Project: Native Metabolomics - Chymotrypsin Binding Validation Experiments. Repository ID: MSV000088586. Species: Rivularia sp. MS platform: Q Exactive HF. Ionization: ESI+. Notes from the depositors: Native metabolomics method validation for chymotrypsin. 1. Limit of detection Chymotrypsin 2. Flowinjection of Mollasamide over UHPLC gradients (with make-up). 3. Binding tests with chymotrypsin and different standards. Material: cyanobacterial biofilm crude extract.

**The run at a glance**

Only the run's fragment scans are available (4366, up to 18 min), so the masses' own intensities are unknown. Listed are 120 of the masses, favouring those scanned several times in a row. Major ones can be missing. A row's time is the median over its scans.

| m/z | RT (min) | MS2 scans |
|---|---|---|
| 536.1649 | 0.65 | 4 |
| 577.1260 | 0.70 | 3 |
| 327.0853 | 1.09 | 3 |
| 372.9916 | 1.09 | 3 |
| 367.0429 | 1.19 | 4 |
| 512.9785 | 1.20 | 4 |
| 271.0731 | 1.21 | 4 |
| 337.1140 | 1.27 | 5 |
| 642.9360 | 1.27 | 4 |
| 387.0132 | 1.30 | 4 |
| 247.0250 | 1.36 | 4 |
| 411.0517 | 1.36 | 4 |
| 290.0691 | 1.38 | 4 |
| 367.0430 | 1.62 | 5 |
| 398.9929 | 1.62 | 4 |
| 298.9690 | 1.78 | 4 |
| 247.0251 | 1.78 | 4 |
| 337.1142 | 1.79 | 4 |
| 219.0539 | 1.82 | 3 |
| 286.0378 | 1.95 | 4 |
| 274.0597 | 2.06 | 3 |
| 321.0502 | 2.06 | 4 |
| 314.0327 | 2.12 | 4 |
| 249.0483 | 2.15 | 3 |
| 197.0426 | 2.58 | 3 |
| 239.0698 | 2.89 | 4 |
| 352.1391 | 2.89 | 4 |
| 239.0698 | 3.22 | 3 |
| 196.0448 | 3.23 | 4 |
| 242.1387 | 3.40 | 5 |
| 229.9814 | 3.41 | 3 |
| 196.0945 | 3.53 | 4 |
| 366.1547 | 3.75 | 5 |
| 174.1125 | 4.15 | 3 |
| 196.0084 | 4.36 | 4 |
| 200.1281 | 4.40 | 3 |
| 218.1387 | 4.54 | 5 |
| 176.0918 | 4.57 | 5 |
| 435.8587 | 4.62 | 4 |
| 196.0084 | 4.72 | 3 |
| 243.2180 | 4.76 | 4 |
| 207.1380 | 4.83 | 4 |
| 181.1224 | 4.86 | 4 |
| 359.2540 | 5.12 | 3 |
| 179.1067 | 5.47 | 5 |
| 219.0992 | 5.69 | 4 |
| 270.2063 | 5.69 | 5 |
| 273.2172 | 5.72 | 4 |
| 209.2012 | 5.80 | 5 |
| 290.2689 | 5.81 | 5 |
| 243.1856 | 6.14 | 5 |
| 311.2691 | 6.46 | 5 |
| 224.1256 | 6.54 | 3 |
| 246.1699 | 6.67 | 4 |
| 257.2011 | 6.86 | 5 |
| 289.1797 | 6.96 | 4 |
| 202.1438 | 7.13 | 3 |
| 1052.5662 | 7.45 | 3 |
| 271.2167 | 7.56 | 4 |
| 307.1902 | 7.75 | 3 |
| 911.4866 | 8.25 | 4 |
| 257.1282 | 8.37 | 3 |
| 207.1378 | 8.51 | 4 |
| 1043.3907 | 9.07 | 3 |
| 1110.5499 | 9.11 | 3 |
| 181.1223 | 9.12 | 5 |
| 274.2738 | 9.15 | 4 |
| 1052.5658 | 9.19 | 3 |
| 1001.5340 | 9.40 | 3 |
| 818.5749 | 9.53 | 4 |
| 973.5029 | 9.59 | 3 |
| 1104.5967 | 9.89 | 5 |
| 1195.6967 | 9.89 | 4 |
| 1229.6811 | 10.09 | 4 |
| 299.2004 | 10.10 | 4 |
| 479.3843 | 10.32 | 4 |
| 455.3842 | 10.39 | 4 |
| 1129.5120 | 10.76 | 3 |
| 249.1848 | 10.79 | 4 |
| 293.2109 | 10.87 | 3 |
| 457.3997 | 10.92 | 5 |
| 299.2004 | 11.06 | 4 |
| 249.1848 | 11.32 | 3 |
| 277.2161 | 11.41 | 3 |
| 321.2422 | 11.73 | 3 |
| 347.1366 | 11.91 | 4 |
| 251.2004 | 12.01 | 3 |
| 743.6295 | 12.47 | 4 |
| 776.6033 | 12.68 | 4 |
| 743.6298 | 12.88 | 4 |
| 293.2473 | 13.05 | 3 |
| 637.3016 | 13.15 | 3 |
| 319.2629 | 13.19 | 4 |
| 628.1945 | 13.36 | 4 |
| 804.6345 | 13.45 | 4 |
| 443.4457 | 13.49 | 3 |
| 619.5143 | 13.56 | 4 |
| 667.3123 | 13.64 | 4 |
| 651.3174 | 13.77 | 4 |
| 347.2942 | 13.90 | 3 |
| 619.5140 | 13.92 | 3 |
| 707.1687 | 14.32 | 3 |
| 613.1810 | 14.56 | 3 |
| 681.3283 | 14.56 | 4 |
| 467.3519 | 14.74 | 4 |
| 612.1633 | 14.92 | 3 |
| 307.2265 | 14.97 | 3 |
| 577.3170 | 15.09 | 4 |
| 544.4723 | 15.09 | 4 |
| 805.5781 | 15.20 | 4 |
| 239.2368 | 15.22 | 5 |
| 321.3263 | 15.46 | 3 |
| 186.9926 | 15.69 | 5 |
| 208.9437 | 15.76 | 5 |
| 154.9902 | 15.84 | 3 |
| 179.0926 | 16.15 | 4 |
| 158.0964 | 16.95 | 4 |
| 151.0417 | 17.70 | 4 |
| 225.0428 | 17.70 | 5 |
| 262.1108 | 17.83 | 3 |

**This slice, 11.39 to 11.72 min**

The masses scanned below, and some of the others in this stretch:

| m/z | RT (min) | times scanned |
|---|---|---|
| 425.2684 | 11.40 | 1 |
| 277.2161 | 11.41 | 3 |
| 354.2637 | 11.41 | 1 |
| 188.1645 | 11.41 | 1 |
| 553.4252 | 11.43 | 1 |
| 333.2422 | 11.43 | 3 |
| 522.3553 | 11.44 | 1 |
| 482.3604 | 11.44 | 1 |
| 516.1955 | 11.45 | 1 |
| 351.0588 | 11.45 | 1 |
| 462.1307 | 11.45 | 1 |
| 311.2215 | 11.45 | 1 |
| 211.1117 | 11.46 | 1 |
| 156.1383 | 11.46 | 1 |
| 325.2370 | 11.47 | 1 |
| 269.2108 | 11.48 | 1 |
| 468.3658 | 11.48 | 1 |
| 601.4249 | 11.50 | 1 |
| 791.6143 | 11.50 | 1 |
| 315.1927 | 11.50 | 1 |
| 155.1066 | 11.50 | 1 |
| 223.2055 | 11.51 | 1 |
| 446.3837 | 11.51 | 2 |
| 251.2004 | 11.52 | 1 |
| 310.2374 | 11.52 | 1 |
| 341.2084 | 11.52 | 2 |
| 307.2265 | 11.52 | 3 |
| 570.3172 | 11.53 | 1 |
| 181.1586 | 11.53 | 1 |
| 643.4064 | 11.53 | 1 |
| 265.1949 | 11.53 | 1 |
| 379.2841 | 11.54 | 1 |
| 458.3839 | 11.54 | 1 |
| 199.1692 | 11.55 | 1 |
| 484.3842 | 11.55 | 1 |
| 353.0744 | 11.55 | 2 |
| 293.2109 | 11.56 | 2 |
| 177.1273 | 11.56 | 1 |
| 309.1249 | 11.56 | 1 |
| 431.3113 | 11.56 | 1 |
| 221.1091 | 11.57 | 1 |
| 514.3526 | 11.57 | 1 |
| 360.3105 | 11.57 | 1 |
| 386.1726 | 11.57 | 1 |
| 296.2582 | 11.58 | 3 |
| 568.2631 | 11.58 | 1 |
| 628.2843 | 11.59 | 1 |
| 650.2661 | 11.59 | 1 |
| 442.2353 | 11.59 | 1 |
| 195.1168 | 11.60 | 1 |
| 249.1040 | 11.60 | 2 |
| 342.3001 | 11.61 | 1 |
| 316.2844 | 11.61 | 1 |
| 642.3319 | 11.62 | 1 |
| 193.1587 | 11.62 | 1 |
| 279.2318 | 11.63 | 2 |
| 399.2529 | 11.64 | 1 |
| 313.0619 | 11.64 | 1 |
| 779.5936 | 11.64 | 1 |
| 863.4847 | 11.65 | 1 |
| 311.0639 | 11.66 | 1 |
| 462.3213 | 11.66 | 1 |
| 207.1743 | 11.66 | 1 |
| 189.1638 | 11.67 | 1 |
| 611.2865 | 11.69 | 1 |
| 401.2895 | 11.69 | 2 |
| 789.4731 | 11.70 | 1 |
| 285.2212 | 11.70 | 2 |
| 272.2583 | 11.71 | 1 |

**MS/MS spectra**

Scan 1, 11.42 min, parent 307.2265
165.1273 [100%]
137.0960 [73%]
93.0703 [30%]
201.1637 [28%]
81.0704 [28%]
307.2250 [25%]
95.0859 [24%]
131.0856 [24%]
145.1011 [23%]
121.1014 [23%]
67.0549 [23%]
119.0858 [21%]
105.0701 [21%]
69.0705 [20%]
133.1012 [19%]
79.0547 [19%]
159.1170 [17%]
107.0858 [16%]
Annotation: Composition C19H31O3+; not identified further.
Peaks: 67.0549 C5H7+; 69.0705 C5H9+; 79.0547 C6H7+; 81.0704 C6H9+; 93.0703 C7H9+; 95.0859 C7H11+; 105.0701 C8H9+; 107.0858 C8H11+; 119.0858 C9H11+; 121.1014 C9H13+; 131.0856 C10H11+; 133.1012 C10H13+; 137.0960 C9H13O+; 145.1011 C11H13+; 159.1170 C12H15+; 165.1273 C11H17O+; 201.1637 C15H21+; 307.2250 C19H31O3+ (precursor)

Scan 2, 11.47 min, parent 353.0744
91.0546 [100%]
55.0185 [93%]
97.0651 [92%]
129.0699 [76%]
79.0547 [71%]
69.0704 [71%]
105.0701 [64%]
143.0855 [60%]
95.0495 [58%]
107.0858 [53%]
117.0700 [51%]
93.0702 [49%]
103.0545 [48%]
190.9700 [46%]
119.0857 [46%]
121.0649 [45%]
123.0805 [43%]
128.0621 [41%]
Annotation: Fragments with one fitting formula: 143.0855 C11H11+, 129.0699 C10H9+, 123.0805 C8H11O+, 121.0649 C8H9O+, 119.0857 C9H11+, 117.0700 C9H9+, 107.0858 C8H11+, 105.0701 C8H9+, 103.0545 C8H7+, 97.0651 C6H9O+, 95.0495 C6H7O+, 93.0702 C7H9+, 91.0546 C7H7+, 79.0547 C6H7+, 69.0704 C5H9+. No formula scored well. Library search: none.

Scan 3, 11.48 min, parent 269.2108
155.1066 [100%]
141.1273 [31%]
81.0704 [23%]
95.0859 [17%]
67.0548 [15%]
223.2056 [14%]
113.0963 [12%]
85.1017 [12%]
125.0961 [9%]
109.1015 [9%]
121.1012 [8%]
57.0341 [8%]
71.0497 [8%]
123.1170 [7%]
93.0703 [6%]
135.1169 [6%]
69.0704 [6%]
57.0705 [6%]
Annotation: Tentatively the lipid FA 16:2;O (C16H28O3, [M+H]+).
Peaks: 57.0341 C3H5O+; 57.0705 C4H9+; 67.0548 C5H7+; 69.0704 C5H9+; 71.0497 C4H7O+; 81.0704 C6H9+; 85.1017 C6H13+; 93.0703 C7H9+; 95.0859 C7H11+; 109.1015 C8H13+; 113.0963 C7H13O+; 121.1012 C9H13+; 123.1170 C9H15+; 125.0961 C8H13O+; 135.1169 C10H15+; 141.1273 C9H17O+; 155.1066 C9H15O2+; 223.2056 C15H27O+

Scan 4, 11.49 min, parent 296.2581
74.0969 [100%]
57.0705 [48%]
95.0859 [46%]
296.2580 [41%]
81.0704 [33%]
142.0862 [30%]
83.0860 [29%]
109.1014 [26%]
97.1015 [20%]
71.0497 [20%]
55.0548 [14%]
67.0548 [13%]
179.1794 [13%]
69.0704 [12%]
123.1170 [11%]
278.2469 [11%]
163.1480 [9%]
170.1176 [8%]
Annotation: Tentatively the lipid FA 14:2;O amide of isobutylamine (C18H33NO2, [M+H]+).
Peaks: 55.0548 C4H7+; 57.0705 C4H9+; 67.0548 C5H7+; 69.0704 C5H9+; 71.0497 C4H7O+; 74.0969 C4H12N+; 81.0704 C6H9+; 83.0860 C6H11+; 95.0859 C7H11+; 97.1015 C7H13+; 109.1014 C8H13+; 123.1170 C9H15+; 142.0862 C7H12NO2+; 163.1480 C12H19+; 170.1176 C9H16NO2+; 179.1794 C13H23+; 296.2580 C18H34NO2+ (precursor)

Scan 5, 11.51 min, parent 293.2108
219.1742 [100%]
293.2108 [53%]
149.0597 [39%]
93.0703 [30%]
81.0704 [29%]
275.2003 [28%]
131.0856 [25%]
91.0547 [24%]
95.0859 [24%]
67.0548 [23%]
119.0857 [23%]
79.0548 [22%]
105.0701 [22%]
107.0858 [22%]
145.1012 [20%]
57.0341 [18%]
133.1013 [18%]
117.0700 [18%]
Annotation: Composition C18H29O3+; not identified further.
Peaks: 57.0341 C3H5O+; 67.0548 C5H7+; 79.0548 C6H7+; 81.0704 C6H9+; 91.0547 C7H7+; 93.0703 C7H9+; 95.0859 C7H11+; 105.0701 C8H9+; 107.0858 C8H11+; 117.0700 C9H9+; 119.0857 C9H11+; 131.0856 C10H11+; 133.1013 C10H13+; 145.1012 C11H13+; 149.0597 C9H9O2+; 219.1742 C15H23O+; 275.2003 C18H27O2+; 293.2108 C18H29O3+ (precursor)

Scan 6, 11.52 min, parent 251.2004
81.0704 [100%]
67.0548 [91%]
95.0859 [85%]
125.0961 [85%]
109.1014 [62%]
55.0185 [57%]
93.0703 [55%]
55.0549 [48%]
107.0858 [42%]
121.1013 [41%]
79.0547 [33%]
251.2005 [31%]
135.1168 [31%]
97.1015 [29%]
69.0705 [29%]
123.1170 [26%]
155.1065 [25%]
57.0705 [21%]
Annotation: Elutes with scan 3, and the two masses fit one molecule, C16H28O3, as [M+H]+ there and [M+H-H2O]+ here. That would make the ion C16H27O2+.
Peaks: 55.0185 C3H3O+; 55.0549 C4H7+; 57.0705 C4H9+; 67.0548 C5H7+; 69.0705 C5H9+; 79.0547 C6H7+; 81.0704 C6H9+; 93.0703 C7H9+; 95.0859 C7H11+; 97.1015 C7H13+; 107.0858 C8H11+; 109.1014 C8H13+; 121.1013 C9H13+; 123.1170 C9H15+; 125.0961 C8H13O+; 135.1168 C10H15+; 155.1065 C9H15O2+; 251.2005 C16H27O2+ (precursor)

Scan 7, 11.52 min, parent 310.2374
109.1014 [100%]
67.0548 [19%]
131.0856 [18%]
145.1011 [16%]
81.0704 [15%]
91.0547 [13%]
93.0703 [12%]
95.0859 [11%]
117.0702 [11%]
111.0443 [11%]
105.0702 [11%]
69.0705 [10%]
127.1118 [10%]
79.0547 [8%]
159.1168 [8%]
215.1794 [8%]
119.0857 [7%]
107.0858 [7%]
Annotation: Ion C18H32NO3+, likely [M+NH4]+ of C18H28O3; structure open.
Peaks: 67.0548 C5H7+; 69.0705 C5H9+; 79.0547 C6H7+; 81.0704 C6H9+; 91.0547 C7H7+; 93.0703 C7H9+; 95.0859 C7H11+; 105.0702 C8H9+; 107.0858 C8H11+; 109.1014 C8H13+; 111.0443 C6H7O2+; 117.0702 C9H9+; 119.0857 C9H11+; 127.1118 C8H15O+; 131.0856 C10H11+; 145.1011 C11H13+; 159.1168 C12H15+; 215.1794 C16H23+

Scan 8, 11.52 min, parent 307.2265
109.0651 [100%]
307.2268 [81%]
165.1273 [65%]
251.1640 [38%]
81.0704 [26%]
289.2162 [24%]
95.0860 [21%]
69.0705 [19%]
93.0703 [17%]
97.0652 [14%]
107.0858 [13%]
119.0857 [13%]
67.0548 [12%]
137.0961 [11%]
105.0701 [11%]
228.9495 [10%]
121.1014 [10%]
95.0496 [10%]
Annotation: Composition C19H31O3+; not identified further.
Peaks: 67.0548 C5H7+; 69.0705 C5H9+; 81.0704 C6H9+; 93.0703 C7H9+; 95.0496 C6H7O+; 95.0860 C7H11+; 97.0652 C6H9O+; 105.0701 C8H9+; 107.0858 C8H11+; 109.0651 C7H9O+; 119.0857 C9H11+; 121.1014 C9H13+; 137.0961 C9H13O+; 165.1273 C11H17O+; 251.1640 C15H23O3+; 289.2162 C19H29O2+; 307.2268 C19H31O3+ (precursor)

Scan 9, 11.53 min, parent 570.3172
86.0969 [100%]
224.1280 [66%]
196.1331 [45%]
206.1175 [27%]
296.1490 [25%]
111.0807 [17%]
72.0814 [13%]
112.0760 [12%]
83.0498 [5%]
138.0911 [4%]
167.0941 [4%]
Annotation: Fragments with one fitting formula: 112.0760 C6H10NO+, 111.0807 C7H11O+, 86.0969 C5H12N+, 72.0814 C4H10N+. No formula scored well. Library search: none.

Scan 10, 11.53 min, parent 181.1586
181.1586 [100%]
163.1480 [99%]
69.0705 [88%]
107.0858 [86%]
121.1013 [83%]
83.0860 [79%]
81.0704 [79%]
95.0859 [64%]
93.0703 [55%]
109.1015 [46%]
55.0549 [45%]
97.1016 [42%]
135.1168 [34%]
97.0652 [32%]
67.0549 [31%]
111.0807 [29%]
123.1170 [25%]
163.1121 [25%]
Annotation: Composition C12H21O+; not identified further.
Peaks: 55.0549 C4H7+; 67.0549 C5H7+; 69.0705 C5H9+; 81.0704 C6H9+; 83.0860 C6H11+; 93.0703 C7H9+; 95.0859 C7H11+; 97.0652 C6H9O+; 97.1016 C7H13+; 107.0858 C8H11+; 109.1015 C8H13+; 111.0807 C7H11O+; 121.1013 C9H13+; 123.1170 C9H15+; 135.1168 C10H15+; 163.1480 C12H19+; 181.1586 C12H21O+ (precursor)

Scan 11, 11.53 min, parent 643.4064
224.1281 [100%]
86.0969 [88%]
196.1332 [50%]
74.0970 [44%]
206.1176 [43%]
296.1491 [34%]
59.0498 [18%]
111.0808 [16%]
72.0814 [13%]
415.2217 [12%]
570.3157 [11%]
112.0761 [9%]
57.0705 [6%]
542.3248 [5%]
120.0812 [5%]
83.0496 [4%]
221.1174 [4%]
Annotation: Fragments with one fitting formula: 112.0761 C6H10NO+, 111.0808 C7H11O+, 86.0969 C5H12N+, 74.0970 C4H12N+, 72.0814 C4H10N+. Formula candidates: C35H55N4O7+, score 0.15. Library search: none.

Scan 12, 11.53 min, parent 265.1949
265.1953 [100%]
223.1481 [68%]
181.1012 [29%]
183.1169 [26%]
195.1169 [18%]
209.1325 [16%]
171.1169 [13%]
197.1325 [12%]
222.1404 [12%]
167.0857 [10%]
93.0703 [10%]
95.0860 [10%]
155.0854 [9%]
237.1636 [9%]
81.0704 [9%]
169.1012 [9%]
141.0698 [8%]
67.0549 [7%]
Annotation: Composition C20H25+; not identified further.
Peaks: 67.0549 C5H7+; 81.0704 C6H9+; 93.0703 C7H9+; 95.0860 C7H11+; 141.0698 C11H9+; 155.0854 C12H11+; 167.0857 C13H11+; 169.1012 C13H13+; 171.1169 C13H15+; 181.1012 C14H13+; 183.1169 C14H15+; 195.1169 C15H15+; 197.1325 C15H17+; 209.1325 C16H17+; 222.1404 C17H18+•; 223.1481 C17H19+; 237.1636 C18H21+; 265.1953 C20H25+ (precursor)

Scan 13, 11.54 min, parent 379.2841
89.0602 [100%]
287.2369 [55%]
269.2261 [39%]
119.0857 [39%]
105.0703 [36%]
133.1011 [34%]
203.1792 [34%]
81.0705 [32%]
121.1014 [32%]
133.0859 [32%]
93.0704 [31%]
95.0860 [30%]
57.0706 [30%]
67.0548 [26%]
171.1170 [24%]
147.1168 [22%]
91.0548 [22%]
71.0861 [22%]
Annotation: Tentatively the lipid MG 20:4 (C23H38O4, [M+H]+).
Peaks: 57.0706 C4H9+; 67.0548 C5H7+; 71.0861 C5H11+; 81.0705 C6H9+; 91.0548 C7H7+; 93.0704 C7H9+; 95.0860 C7H11+; 105.0703 C8H9+; 119.0857 C9H11+; 121.1014 C9H13+; 133.1011 C10H13+; 147.1168 C11H15+; 171.1170 C13H15+; 203.1792 C15H23+; 269.2261 C20H29+; 287.2369 C20H31O+

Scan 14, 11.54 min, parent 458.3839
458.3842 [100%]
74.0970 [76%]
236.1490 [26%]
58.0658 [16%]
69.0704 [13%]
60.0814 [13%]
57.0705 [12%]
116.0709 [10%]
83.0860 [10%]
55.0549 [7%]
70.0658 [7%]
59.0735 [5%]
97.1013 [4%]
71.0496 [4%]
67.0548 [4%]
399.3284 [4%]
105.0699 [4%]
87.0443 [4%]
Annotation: Best ion formula, uncertain: C26H52NO5+. This spectrum alone may not be enough to confirm it.
Peaks: 55.0549 C4H7+; 57.0705 C4H9+; 58.0658 C3H8N+; 60.0814 C3H10N+; 67.0548 C5H7+; 69.0704 C5H9+; 70.0658 C4H8N+; 71.0496 C4H7O+; 74.0970 C4H12N+; 83.0860 C6H11+; 87.0443 C4H7O2+; 97.1013 C7H13+; 105.0699 C8H9+; 116.0709 C5H10NO2+; 236.1490 C10H22NO5+; 458.3842 C26H52NO5+ (precursor)

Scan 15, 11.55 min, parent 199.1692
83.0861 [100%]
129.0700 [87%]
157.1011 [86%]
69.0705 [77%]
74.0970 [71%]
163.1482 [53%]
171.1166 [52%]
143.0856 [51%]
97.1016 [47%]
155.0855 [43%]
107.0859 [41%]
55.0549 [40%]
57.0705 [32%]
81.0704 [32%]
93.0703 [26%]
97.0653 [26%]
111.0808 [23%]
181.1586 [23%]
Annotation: Composition C12H23O2+; not identified further. This ion alone may not settle the call.
Peaks: 55.0549 C4H7+; 57.0705 C4H9+; 69.0705 C5H9+; 81.0704 C6H9+; 83.0861 C6H11+; 93.0703 C7H9+; 97.0653 C6H9O+; 97.1016 C7H13+; 107.0859 C8H11+; 111.0808 C7H11O+; 163.1482 C12H19+; 181.1586 C12H21O+

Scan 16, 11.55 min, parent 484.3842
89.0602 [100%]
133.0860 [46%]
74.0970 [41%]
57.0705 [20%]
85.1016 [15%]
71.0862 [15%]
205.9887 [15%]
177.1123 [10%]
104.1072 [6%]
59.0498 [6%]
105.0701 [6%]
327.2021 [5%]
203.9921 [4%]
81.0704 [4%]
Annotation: Composition C24H54NO8+; not identified further.
Peaks: 57.0705 C4H9+; 59.0498 C3H7O+; 71.0862 C5H11+; 81.0704 C6H9+; 85.1016 C6H13+; 89.0602 C4H9O2+; 105.0701 C8H9+; 133.0860 C6H13O3+; 177.1123 C8H17O4+; 327.2021 C14H31O8+

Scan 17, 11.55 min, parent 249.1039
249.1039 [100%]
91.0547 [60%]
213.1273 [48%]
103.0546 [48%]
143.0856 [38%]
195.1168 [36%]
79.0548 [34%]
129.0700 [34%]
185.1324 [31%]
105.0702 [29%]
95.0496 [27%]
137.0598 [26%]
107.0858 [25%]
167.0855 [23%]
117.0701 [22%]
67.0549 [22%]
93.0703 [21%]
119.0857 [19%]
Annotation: Best ion formula, uncertain: C15H18ClO+.
Candidates for C15H17ClO [M+H]+, with the chance of each: 5-chloro-4,4-dimethyl-2-phenylcyclohexene-1-carbaldehyde, CC1(C)CC(c2ccccc2)=C(C=O)CC1Cl 0.10; CC1C(C=O)=C(Cl)CC1CCc1ccccc1 0.05; other 0.85
Peaks: 67.0549 C5H7+; 79.0548 C6H7+; 91.0547 C7H7+; 93.0703 C7H9+; 95.0496 C6H7O+; 103.0546 C8H7+; 105.0702 C8H9+; 107.0858 C8H11+; 117.0701 C9H9+; 119.0857 C9H11+; 129.0700 C10H9+; 143.0856 C11H11+; 167.0855 C13H11+; 185.1324 C14H17+; 195.1168 C15H15+; 213.1273 C15H17O+; 249.1039 C15H18ClO+ (precursor)

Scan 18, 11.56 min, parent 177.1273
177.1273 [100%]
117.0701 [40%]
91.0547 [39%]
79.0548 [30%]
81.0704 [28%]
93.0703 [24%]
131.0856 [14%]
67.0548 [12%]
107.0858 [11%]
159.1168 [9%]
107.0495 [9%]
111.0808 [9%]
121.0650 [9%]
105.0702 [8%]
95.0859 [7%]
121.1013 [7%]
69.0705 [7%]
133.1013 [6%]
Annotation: Composition C12H17O+; not identified further.
Peaks: 67.0548 C5H7+; 69.0705 C5H9+; 79.0548 C6H7+; 81.0704 C6H9+; 91.0547 C7H7+; 93.0703 C7H9+; 95.0859 C7H11+; 105.0702 C8H9+; 107.0495 C7H7O+; 107.0858 C8H11+; 111.0808 C7H11O+; 117.0701 C9H9+; 121.0650 C8H9O+; 121.1013 C9H13+; 131.0856 C10H11+; 133.1013 C10H13+; 159.1168 C12H15+; 177.1273 C12H17O+ (precursor)

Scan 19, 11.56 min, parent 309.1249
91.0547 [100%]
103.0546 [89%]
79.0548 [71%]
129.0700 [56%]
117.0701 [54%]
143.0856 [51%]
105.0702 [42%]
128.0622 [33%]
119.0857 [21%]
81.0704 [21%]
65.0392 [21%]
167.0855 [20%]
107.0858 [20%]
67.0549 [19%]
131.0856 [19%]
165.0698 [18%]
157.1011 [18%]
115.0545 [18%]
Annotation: Fragments with one fitting formula: 157.1011 C12H13+, 143.0856 C11H11+, 131.0856 C10H11+, 129.0700 C10H9+, 119.0857 C9H11+, 117.0701 C9H9+, 115.0545 C9H7+, 107.0858 C8H11+, 105.0702 C8H9+, 103.0546 C8H7+, 91.0547 C7H7+, 81.0704 C6H9+, 79.0548 C6H7+, 67.0549 C5H7+, 65.0392 C5H5+. Formula candidates: C16H22O4P+, score 0.26; C17H22ClO3+, score 0.09. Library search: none. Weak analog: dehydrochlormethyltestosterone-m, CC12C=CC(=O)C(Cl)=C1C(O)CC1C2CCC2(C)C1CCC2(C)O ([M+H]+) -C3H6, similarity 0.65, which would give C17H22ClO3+.

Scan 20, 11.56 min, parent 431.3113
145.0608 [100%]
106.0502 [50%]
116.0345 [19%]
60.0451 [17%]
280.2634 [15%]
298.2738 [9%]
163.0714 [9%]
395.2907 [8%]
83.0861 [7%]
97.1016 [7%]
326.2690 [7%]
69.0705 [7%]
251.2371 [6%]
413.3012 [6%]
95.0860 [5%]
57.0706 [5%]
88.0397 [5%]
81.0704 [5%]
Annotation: Ion C22H43N2O6+, likely [M+H]+ of C22H42N2O6; structure open.
Peaks: 57.0706 C4H9+; 60.0451 C2H6NO+; 69.0705 C5H9+; 81.0704 C6H9+; 83.0861 C6H11+; 88.0397 C3H6NO2+; 95.0860 C7H11+; 97.1016 C7H13+; 106.0502 C3H8NO3+; 116.0345 C4H6NO3+; 145.0608 C5H9N2O3+; 163.0714 C5H11N2O4+; 251.2371 C17H31O+; 280.2634 C18H34NO+; 298.2738 C18H36NO2+; 326.2690 C19H36NO3+; 395.2907 C22H39N2O4+; 413.3012 C22H41N2O5+

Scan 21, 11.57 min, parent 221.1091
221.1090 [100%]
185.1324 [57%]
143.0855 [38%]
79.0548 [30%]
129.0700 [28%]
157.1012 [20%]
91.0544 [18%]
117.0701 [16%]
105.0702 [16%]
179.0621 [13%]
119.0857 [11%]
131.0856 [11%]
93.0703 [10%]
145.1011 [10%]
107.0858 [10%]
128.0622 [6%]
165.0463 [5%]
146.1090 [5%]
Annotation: Best ion formula, uncertain: C14H18Cl+.
Peaks: 79.0548 C6H7+; 91.0544 C7H7+; 93.0703 C7H9+; 105.0702 C8H9+; 107.0858 C8H11+; 117.0701 C9H9+; 119.0857 C9H11+; 129.0700 C10H9+; 131.0856 C10H11+; 143.0855 C11H11+; 145.1011 C11H13+; 157.1012 C12H13+; 165.0463 C10H10Cl+; 179.0621 C11H12Cl+; 185.1324 C14H17+; 221.1090 C14H18Cl+ (precursor)

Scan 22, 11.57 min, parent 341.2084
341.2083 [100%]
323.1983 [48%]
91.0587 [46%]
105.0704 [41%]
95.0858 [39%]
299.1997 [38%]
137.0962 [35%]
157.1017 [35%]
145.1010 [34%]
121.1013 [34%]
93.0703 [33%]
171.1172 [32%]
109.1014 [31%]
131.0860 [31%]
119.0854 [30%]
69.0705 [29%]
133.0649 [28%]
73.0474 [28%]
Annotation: Best ion formula, uncertain: C20H30NaO3+.
Peaks: 69.0705 C5H9+; 93.0703 C7H9+; 95.0858 C7H11+; 105.0704 C8H9+; 109.1014 C8H13+; 119.0854 C9H11+; 121.1013 C9H13+; 131.0860 C10H11+; 133.0649 C9H9O+; 137.0962 C9H13O+; 145.1010 C11H13+; 157.1017 C12H13+; 171.1172 C13H15+; 299.1997 C18H28NaO2+; 323.1983 C20H28NaO2+; 341.2083 C20H30NaO3+ (precursor)

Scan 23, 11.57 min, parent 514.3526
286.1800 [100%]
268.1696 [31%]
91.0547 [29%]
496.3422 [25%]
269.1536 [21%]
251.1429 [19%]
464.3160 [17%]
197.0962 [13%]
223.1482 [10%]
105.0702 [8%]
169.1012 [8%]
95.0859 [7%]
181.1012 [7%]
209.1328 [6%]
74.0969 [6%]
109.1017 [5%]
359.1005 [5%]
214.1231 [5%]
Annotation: Composition C31H48NO5+; not identified further.
Peaks: 74.0969 C4H12N+; 91.0547 C7H7+; 95.0859 C7H11+; 105.0702 C8H9+; 109.1017 C8H13+; 169.1012 C13H13+; 181.1012 C14H13+; 197.0962 C14H13O+; 209.1328 C16H17+; 214.1231 C14H16NO+; 223.1482 C17H19+; 251.1429 C18H19O+; 268.1696 C18H22NO+; 269.1536 C18H21O2+; 286.1800 C18H24NO2+; 464.3160 C30H42NO3+; 496.3422 C31H46NO4+

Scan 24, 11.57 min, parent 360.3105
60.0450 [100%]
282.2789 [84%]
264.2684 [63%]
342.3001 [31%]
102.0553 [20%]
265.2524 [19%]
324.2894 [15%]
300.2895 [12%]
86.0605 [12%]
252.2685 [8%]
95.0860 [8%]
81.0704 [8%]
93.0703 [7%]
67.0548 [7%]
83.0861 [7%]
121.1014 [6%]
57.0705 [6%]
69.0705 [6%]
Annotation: Lipid Cer 20:0;O3 (C20H41NO4, [M+H]+); chains and positions are not fixed.
Peaks: 57.0705 C4H9+; 60.0450 C2H6NO+; 67.0548 C5H7+; 69.0705 C5H9+; 81.0704 C6H9+; 83.0861 C6H11+; 86.0605 C4H8NO+; 93.0703 C7H9+; 95.0860 C7H11+; 102.0553 C4H8NO2+; 121.1014 C9H13+; 252.2685 C17H34N+; 264.2684 C18H34N+; 265.2524 C18H33O+; 282.2789 C18H36NO+

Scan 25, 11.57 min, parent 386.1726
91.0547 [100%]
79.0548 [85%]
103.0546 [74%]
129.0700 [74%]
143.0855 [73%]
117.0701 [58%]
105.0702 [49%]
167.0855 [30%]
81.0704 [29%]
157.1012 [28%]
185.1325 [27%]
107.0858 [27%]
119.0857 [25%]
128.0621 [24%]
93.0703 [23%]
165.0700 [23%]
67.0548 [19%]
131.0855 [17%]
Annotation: Fragments with one fitting formula: 157.1012 C12H13+, 143.0855 C11H11+, 131.0855 C10H11+, 129.0700 C10H9+, 119.0857 C9H11+, 117.0701 C9H9+, 107.0858 C8H11+, 105.0702 C8H9+, 103.0546 C8H7+, 93.0703 C7H9+, 91.0547 C7H7+, 81.0704 C6H9+, 79.0548 C6H7+, 67.0548 C5H7+. Formula candidates: C23H23F3NO+, score 0.42; C18H29NO6P+, score 0.24. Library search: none. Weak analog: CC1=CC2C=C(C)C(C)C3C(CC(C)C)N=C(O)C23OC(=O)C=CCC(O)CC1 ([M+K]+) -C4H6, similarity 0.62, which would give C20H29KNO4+.

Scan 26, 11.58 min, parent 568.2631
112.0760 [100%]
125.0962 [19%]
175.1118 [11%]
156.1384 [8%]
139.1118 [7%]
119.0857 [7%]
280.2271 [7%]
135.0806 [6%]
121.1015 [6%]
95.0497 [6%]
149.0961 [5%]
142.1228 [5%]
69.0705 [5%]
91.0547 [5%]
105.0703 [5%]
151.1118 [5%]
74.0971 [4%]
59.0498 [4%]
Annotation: Fragments with one fitting formula: 156.1384 C9H18NO+, 149.0961 C10H13O+, 142.1228 C8H16NO+, 139.1118 C9H15O+, 135.0806 C9H11O+, 125.0962 C8H13O+, 121.1015 C9H13+, 119.0857 C9H11+, 112.0760 C6H10NO+, 95.0497 C6H7O+, 91.0547 C7H7+, 69.0705 C5H9+. No formula scored well. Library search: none.

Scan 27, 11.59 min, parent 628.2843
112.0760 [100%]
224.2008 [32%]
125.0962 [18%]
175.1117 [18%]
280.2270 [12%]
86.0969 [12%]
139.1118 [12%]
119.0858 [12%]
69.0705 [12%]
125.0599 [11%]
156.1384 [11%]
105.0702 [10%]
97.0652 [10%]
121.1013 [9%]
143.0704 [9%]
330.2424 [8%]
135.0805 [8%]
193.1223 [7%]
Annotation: Fragments with one fitting formula: 156.1384 C9H18NO+, 143.0704 C7H11O3+, 139.1118 C9H15O+, 135.0805 C9H11O+, 125.0962 C8H13O+, 125.0599 C7H9O2+, 121.1013 C9H13+, 119.0858 C9H11+, 112.0760 C6H10NO+, 105.0702 C8H9+, 97.0652 C6H9O+, 86.0969 C5H12N+, 69.0705 C5H9+. No formula scored well. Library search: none.

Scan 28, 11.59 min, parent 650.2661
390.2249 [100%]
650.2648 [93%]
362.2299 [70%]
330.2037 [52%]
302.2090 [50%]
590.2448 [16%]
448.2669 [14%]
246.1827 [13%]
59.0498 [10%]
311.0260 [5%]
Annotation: Formula candidates: C28H44NO16+, score 0.51. Under C28H44NO16+: fragments: 590.2448 C26H40NO14+, 311.0260 C9H11O12+, 59.0498 C3H7O+. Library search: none.

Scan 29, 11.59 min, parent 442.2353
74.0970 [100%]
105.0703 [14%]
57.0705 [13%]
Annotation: Fragments with one fitting formula: 105.0703 C8H9+, 74.0970 C4H12N+. Formula candidates: C22H37NO6P+, score 0.41. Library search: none.

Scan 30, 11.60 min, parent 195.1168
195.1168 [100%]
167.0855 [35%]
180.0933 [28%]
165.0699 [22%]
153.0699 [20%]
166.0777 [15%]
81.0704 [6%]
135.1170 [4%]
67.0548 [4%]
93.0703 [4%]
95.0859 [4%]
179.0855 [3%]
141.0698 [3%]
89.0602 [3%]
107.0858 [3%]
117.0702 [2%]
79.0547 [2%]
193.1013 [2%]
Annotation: Composition C15H15+; not identified further.
Peaks: 67.0548 C5H7+; 79.0547 C6H7+; 81.0704 C6H9+; 93.0703 C7H9+; 95.0859 C7H11+; 107.0858 C8H11+; 117.0702 C9H9+; 141.0698 C11H9+; 153.0699 C12H9+; 165.0699 C13H9+; 166.0777 C13H10+•; 167.0855 C13H11+; 179.0855 C14H11+; 180.0933 C14H12+•; 195.1168 C15H15+ (precursor)

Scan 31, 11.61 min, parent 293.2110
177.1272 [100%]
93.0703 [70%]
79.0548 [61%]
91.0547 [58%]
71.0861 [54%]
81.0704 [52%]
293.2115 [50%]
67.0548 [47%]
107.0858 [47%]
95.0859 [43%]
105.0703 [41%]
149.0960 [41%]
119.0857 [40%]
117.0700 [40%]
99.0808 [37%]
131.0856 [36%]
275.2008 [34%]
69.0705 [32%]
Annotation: Elutes with scan 7, and together they fit one molecule, C18H28O3, as [M+NH4]+ there and [M+H]+ here. The ion is then C18H29O3+.
Peaks: 67.0548 C5H7+; 69.0705 C5H9+; 71.0861 C5H11+; 79.0548 C6H7+; 81.0704 C6H9+; 91.0547 C7H7+; 93.0703 C7H9+; 95.0859 C7H11+; 99.0808 C6H11O+; 105.0703 C8H9+; 107.0858 C8H11+; 117.0700 C9H9+; 119.0857 C9H11+; 131.0856 C10H11+; 149.0960 C10H13O+; 177.1272 C12H17O+; 275.2008 C18H27O2+; 293.2115 C18H29O3+ (precursor)

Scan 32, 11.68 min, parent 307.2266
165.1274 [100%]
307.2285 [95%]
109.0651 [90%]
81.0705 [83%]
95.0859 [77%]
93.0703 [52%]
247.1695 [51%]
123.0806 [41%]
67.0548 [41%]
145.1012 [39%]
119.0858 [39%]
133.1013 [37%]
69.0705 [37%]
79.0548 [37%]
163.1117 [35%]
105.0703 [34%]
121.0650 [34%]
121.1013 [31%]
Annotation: Composition C19H31O3+; not identified further.
Peaks: 67.0548 C5H7+; 69.0705 C5H9+; 79.0548 C6H7+; 81.0705 C6H9+; 93.0703 C7H9+; 95.0859 C7H11+; 105.0703 C8H9+; 109.0651 C7H9O+; 119.0858 C9H11+; 121.0650 C8H9O+; 121.1013 C9H13+; 123.0806 C8H11O+; 133.1013 C10H13+; 145.1012 C11H13+; 163.1117 C11H15O+; 165.1274 C11H17O+; 247.1695 C16H23O2+; 307.2285 C19H31O3+ (precursor)

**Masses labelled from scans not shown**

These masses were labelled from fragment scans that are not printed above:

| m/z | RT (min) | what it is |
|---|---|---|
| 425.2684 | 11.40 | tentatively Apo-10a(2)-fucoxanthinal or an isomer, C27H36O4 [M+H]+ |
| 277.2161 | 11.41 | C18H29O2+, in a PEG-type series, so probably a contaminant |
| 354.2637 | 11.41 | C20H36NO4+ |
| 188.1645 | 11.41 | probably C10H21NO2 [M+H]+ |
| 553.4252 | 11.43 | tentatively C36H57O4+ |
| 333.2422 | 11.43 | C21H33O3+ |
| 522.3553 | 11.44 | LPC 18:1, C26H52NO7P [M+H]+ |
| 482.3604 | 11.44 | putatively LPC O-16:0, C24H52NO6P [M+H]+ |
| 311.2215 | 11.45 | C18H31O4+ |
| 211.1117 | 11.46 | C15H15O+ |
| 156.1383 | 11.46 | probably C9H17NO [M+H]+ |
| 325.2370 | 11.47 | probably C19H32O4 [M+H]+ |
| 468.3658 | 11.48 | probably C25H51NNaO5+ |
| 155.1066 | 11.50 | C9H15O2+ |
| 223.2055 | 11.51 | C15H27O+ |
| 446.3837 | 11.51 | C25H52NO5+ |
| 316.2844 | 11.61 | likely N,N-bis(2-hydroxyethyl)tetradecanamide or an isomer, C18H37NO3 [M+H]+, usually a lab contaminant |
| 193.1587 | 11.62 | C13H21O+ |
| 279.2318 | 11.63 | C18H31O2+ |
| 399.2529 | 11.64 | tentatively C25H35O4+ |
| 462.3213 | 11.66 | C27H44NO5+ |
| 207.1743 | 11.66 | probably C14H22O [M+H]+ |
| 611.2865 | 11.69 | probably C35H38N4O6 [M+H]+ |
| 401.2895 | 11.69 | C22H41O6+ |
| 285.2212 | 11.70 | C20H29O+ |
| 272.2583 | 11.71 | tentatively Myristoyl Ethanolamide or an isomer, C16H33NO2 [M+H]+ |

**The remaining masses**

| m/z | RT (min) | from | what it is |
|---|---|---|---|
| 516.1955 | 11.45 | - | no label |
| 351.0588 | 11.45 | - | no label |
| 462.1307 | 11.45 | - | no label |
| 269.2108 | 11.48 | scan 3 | tentatively FA 16:2;O, C16H28O3 [M+H]+ |
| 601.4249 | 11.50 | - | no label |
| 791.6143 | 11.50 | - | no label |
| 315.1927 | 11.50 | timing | probably [M+Na]+ of the molecule that gives 310.2374 (C18H28O3) |
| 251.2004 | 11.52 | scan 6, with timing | probably [M+H-H2O]+ of the molecule that gives 269.2108 (tentatively FA 16:2;O) |
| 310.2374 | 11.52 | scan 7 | probably C18H28O3 [M+NH4]+ |
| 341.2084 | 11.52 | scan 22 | tentatively C20H30NaO3+ |
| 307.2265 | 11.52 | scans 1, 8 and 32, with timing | probably [M+H-H2O]+ of the molecule that gives 325.2370 (C19H32O4) |
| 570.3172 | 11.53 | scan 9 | no label |
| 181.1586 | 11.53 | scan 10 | C12H21O+ |
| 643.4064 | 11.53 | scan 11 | no label |
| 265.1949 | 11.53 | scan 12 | C20H25+ |
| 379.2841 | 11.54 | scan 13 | tentatively MG 20:4, C23H38O4 [M+H]+ |
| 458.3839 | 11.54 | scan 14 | tentatively C26H52NO5+ |
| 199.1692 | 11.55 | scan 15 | probably C12H23O2+ |
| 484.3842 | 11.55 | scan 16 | C24H54NO8+ |
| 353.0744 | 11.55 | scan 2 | no label |
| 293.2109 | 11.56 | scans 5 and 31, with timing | probably [M+H]+ of the molecule that gives 310.2374 (C18H28O3) |
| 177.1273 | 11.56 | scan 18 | C12H17O+ |
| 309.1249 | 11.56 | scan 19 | no label |
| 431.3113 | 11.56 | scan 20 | probably C22H42N2O6 [M+H]+ |
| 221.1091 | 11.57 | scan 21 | tentatively C14H18Cl+ |
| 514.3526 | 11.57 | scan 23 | C31H48NO5+ |
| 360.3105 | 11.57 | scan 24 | Cer 20:0;O3, C20H41NO4 [M+H]+ |
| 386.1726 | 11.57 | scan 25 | no label |
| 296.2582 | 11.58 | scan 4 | tentatively FA 14:2;O amide of isobutylamine, C18H33NO2 [M+H]+ |
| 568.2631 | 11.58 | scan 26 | no label |
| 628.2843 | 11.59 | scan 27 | no label |
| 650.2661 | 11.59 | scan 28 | no label |
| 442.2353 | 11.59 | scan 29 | no label |
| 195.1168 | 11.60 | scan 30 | C15H15+ |
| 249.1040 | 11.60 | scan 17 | tentatively C15H18ClO+ |
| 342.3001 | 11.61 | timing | probably [M+H-H2O]+ of the molecule that gives 360.3105 (Cer 20:0;O3) |
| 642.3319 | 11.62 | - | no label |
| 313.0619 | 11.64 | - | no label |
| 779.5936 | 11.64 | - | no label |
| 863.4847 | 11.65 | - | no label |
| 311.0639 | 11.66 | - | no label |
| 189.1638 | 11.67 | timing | probably [M+H-H2O]+ of the molecule that gives 207.1743 (C14H22O) |
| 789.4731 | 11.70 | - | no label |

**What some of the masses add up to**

- At 11.47 min, 2 masses probably come from one molecule, C19H32O4: 325.2370 [M+H]+ and 307.2265 [M+H-H2O]+.
- At 11.48 min, 2 masses probably come from one molecule, tentatively FA 16:2;O (C16H28O3): 269.2108 [M+H]+ and 251.2004 [M+H-H2O]+.
- At 11.52 min, 3 masses probably come from one molecule, C18H28O3: 310.2374 [M+NH4]+, 293.2109 [M+H]+ and 315.1927 [M+Na]+.
- At 11.57 min, 2 masses probably come from one molecule, Cer 20:0;O3 (C20H41NO4): 360.3105 [M+H]+ and 342.3001 [M+H-H2O]+.
- At 11.66 min, 2 masses probably come from one molecule, C14H22O: 207.1743 [M+H]+ and 189.1638 [M+H-H2O]+.